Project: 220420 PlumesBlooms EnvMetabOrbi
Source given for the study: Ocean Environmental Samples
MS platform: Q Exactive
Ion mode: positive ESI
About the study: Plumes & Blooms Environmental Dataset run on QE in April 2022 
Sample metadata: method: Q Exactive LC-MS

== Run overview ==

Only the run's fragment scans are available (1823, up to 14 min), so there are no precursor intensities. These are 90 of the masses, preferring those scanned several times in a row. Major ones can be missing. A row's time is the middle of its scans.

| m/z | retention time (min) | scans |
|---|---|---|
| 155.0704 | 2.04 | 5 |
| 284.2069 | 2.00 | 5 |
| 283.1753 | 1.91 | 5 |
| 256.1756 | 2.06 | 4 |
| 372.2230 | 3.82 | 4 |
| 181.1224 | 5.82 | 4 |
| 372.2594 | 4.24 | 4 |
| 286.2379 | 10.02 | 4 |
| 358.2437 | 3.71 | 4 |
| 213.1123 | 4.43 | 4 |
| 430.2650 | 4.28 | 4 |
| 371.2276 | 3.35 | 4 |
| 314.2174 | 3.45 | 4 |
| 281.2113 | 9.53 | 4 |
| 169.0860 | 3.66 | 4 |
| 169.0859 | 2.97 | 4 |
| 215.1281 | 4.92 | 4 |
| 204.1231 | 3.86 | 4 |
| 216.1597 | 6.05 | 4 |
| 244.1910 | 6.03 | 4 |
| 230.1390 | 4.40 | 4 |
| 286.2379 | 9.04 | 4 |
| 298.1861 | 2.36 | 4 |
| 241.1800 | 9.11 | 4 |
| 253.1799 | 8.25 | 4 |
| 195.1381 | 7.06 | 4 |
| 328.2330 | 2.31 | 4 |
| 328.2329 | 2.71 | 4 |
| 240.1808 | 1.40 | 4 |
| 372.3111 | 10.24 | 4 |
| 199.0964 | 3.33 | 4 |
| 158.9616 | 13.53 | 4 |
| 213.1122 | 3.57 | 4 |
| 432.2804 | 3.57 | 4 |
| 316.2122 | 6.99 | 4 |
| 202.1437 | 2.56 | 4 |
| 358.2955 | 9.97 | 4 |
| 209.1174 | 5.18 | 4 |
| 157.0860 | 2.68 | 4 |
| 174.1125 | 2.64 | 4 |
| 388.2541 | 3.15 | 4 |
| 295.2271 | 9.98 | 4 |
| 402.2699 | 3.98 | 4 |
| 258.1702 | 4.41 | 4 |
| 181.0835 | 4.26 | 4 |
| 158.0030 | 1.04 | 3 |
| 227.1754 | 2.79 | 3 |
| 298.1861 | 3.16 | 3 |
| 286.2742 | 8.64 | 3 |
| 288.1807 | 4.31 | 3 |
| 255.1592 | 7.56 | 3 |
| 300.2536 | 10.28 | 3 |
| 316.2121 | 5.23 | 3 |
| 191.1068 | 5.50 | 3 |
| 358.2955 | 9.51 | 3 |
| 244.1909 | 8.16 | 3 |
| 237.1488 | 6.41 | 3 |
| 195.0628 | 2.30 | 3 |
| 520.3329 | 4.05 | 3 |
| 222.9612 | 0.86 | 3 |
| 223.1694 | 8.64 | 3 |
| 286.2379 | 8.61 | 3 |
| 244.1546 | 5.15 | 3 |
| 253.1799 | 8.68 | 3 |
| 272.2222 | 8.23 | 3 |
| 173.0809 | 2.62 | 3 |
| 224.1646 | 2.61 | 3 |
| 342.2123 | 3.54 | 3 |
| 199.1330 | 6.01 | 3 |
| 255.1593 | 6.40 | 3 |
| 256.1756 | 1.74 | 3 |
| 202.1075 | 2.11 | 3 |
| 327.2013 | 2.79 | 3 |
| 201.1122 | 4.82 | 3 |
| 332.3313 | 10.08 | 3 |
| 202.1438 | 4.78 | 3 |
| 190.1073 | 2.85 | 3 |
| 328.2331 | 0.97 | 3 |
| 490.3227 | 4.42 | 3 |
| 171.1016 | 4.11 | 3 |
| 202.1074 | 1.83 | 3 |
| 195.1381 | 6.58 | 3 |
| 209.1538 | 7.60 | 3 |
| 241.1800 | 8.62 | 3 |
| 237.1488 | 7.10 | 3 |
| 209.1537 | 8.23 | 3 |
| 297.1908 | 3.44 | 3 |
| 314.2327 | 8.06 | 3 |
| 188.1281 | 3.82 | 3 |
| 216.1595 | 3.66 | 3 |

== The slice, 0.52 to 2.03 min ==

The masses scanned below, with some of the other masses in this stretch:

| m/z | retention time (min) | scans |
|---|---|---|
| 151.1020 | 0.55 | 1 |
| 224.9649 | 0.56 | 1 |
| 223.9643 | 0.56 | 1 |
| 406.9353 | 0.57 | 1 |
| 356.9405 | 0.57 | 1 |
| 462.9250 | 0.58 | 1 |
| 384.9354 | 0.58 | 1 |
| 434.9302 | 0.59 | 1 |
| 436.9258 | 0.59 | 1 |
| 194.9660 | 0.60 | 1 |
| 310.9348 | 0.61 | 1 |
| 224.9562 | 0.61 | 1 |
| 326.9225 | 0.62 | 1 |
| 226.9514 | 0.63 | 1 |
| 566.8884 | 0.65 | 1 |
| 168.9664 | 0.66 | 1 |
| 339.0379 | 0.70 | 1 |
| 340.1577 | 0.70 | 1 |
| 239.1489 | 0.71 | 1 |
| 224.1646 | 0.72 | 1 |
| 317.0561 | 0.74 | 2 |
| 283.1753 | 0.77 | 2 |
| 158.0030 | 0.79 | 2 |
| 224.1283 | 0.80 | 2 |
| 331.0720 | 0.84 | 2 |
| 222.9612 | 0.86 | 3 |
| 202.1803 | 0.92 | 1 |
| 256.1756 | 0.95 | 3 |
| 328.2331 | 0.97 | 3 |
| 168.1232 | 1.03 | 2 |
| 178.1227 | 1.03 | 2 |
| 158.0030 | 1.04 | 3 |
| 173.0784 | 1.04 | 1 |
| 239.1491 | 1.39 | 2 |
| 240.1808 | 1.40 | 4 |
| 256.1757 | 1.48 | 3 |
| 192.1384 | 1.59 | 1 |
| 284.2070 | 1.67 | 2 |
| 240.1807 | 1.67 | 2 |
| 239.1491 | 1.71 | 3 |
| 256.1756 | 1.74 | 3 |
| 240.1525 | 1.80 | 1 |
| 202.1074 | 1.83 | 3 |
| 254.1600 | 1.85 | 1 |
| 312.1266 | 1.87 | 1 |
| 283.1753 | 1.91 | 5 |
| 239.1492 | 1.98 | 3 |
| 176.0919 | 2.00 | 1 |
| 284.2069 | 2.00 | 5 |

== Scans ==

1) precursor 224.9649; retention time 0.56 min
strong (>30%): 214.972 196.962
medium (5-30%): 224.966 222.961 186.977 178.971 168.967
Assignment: Reads as inorganic or metal-containing ion.

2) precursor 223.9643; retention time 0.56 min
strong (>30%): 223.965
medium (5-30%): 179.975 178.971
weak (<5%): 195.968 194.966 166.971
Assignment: Reads as inorganic or metal-containing ion.

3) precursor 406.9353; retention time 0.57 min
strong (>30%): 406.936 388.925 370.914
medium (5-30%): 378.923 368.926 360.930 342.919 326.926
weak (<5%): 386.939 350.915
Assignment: Reads as inorganic or metal-containing ion.

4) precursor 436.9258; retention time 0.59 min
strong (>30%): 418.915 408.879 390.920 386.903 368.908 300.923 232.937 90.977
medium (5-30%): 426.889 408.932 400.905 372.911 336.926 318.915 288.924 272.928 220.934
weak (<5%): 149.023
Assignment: Reads as inorganic or metal-containing ion.

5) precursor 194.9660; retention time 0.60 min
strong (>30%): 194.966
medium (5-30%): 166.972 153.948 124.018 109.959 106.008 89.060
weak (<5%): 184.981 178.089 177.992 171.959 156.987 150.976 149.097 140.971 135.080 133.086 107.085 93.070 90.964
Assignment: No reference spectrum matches. No formula scored well. Precursor loses CO to 166.972, CO2 to 150.976.

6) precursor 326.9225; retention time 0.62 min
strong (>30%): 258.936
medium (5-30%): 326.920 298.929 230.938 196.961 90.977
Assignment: Reads as inorganic or metal-containing ion.

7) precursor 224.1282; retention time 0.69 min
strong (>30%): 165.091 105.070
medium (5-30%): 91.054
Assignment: The ion is C12H18NO3+.
Assigned peaks:
165.091 = C10H13O2+
105.070 = C8H9+
91.054 = C7H7+

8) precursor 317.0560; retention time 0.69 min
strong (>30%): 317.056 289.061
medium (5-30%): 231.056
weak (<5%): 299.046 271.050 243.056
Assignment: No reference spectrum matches. No formula scored well. Precursor loses CO to 289.061, C3H2O3 to 231.056.

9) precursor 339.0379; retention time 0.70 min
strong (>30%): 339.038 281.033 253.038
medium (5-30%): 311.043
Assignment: Reads as metal adduct ion.

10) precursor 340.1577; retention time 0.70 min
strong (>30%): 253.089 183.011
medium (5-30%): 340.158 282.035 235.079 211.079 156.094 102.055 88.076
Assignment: Ion formula probably C17H26NO4S+.
Assigned peaks:
340.158 = C17H26NO4S+ precursor
253.089 = C13H17O3S+
235.079 = C13H15O2S+
211.079 = C11H15O2S+
183.011 = C8H7O3S+
102.055 = C4H8NO2+
88.076 = C4H10NO+

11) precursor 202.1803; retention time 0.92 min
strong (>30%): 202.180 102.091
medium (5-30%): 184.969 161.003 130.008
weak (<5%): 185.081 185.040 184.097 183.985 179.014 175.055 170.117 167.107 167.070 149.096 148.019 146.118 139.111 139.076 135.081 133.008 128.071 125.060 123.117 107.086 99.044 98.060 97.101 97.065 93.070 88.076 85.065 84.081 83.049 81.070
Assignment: C11H24NO2+; most likely C11H23NO2 as [M+H]+. No structure assigned.
Assigned peaks:
202.180 = C11H24NO2+ precursor
146.118 = C7H16NO2+
139.111 = C9H15O+
123.117 = C9H15+
107.086 = C8H11+
102.091 = C5H12NO+
99.044 = C5H7O2+
98.060 = C5H8NO+
97.101 = C7H13+
97.065 = C6H9O+
93.070 = C7H9+
88.076 = C4H10NO+
85.065 = C5H9O+
84.081 = C5H10N+
83.049 = C5H7O+
81.070 = C6H9+

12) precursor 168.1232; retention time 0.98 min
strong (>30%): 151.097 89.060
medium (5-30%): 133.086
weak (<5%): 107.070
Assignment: [M+NH4]+ of C6H14O4, probably Triethylene glycol, OCCOCCOCCO. Class: Organooxygen compounds.
Assigned peaks:
151.097 = C6H15O4+
107.070 = C4H11O3+ from *OCCOCCO
89.060 = C4H9O2+ from *CCOCCO
Structure candidates for C6H14O4 [M+NH4]+, most likely first:
Triethylene glycol, OCCOCCOCCO: 0.81
something else: 0.19

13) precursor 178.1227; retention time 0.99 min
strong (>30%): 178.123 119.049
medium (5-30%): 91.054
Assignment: The ion is C11H16NO+.
Assigned peaks:
178.123 = C11H16NO+ precursor
119.049 = C8H7O+
91.054 = C7H7+
Structure candidates for C11H16NO [M]+, most likely first:
trimethyl(phenacyl)azanium, C[N+](C)(C)CC(=O)c1ccccc1: 0.51
something else: 0.49

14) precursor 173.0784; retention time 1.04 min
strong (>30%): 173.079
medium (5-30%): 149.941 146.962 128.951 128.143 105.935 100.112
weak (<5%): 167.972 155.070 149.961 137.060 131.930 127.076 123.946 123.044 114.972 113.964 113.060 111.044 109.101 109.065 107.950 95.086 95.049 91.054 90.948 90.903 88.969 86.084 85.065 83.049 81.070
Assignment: Appears at about the same time as scan 12, and the two masses fit one molecule, C6H14O4, as [M+NH4]+ there and [M+Na]+ here. So this ion is probably C6H14NaO4+.

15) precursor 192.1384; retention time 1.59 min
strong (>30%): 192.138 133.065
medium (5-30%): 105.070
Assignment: The ion is C12H18NO+.
Assigned peaks:
192.138 = C12H18NO+ precursor
133.065 = C9H9O+
105.070 = C8H9+
Structure candidates for C12H18NO [M]+, most likely first:
trimethyl-[2-(4-methylphenyl)-2-oxoethyl]azanium, Cc1ccc(C(=O)C[N+](C)(C)C)cc1: 0.39
something else: 0.61

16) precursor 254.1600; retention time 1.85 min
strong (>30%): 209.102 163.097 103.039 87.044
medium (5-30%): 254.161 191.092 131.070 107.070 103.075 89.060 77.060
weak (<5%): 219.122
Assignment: The ion is C10H24NO6+.
Assigned peaks:
254.161 = C10H24NO6+ precursor
209.102 = C8H17O6+
191.092 = C8H15O5+
163.097 = C7H15O4+
131.070 = C6H11O3+
107.070 = C4H11O3+
103.075 = C5H11O2+
103.039 = C4H7O3+
89.060 = C4H9O2+
87.044 = C4H7O2+
77.060 = C3H9O2+

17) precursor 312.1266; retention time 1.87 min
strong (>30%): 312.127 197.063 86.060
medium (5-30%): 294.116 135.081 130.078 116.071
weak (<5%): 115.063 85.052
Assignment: C15H22NO4S+; most likely C15H21NO4S as [M+H]+. No structure assigned.
Assigned peaks:
312.127 = C15H22NO4S+ precursor
294.116 = C15H20NO3S+
197.063 = C10H13O2S+
135.081 = C9H11O+
116.071 = C5H10NO2+
86.060 = C4H8NO+

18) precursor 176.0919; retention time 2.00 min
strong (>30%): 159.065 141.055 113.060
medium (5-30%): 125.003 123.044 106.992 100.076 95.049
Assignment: C7H14NO4+; most likely C7H10O4 as [M+NH4]+. No structure assigned.
Assigned peaks:
159.065 = C7H11O4+
141.055 = C7H9O3+
123.044 = C7H7O2+
113.060 = C6H9O2+
95.049 = C6H7O+

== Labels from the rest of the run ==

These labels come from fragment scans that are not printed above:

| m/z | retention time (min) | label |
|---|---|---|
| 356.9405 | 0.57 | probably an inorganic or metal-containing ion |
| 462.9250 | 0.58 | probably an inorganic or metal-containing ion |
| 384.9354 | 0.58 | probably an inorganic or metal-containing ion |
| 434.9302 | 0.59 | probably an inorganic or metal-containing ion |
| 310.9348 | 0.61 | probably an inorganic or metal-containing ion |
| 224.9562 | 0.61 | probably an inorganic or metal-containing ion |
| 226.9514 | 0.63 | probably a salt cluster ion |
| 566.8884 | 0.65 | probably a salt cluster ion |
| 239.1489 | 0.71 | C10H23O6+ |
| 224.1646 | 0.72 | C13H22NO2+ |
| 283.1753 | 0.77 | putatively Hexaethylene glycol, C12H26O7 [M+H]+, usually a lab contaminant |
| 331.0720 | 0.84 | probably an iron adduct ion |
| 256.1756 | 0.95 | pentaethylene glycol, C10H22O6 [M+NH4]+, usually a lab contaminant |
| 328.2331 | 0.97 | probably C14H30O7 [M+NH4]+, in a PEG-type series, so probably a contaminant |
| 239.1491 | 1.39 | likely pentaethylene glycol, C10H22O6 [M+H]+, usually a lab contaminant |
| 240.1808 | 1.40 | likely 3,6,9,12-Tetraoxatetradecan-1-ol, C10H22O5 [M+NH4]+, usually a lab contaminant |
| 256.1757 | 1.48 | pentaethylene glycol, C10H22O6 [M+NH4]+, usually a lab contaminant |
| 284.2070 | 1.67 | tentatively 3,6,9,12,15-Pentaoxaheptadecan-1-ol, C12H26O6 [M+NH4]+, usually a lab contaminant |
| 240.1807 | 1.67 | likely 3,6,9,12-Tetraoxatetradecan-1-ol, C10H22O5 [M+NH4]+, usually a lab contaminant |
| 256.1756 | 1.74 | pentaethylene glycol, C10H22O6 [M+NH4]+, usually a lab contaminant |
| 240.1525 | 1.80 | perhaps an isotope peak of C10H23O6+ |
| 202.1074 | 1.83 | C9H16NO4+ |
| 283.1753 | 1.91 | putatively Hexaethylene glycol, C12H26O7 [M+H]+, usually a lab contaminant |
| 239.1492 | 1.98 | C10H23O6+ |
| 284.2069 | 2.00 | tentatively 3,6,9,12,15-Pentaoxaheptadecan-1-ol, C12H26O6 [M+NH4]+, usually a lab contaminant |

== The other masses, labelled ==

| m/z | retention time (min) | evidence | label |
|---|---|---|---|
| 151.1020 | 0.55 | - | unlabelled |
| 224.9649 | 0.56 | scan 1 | probably an inorganic or metal-containing ion |
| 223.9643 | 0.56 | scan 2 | probably an inorganic or metal-containing ion |
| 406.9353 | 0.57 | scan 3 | probably an inorganic or metal-containing ion |
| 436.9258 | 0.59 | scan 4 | probably an inorganic or metal-containing ion |
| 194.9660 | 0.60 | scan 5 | unlabelled |
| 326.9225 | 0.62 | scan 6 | probably an inorganic or metal-containing ion |
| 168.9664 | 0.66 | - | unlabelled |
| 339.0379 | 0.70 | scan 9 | probably a metal adduct ion |
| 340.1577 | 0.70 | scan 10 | tentatively C17H26NO4S+ |
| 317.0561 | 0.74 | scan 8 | unlabelled |
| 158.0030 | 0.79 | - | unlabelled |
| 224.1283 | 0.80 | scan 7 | C12H18NO3+ |
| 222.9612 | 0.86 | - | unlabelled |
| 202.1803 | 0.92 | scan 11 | probably C11H23NO2 [M+H]+ |
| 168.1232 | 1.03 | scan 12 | likely Triethylene glycol, C6H14O4 [M+NH4]+, usually a lab contaminant |
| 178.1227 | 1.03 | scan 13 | C11H16NO+ |
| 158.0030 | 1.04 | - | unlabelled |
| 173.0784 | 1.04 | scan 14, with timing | probably [M+Na]+ of the molecule that gives 168.1232 (likely Triethylene glycol), usually a lab contaminant |
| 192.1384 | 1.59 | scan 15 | C12H18NO+ |
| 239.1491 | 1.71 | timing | probably [M+H]+ of the molecule that gives 256.1756 (pentaethylene glycol), usually a lab contaminant |
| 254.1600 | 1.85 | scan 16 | C10H24NO6+ |
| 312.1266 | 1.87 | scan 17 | probably C15H21NO4S [M+H]+ |
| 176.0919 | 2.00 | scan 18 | probably C7H10O4 [M+NH4]+ |

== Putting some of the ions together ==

- At 1.03 min, 2 masses probably come from one molecule, likely Triethylene glycol (C6H14O4), usually a lab contaminant: 168.1232 [M+NH4]+ and 173.0784 [M+Na]+.
- At 1.74 min, 2 masses probably come from one molecule, pentaethylene glycol (C10H22O6), usually a lab contaminant: 256.1756 [M+NH4]+ and 239.1491 [M+H]+.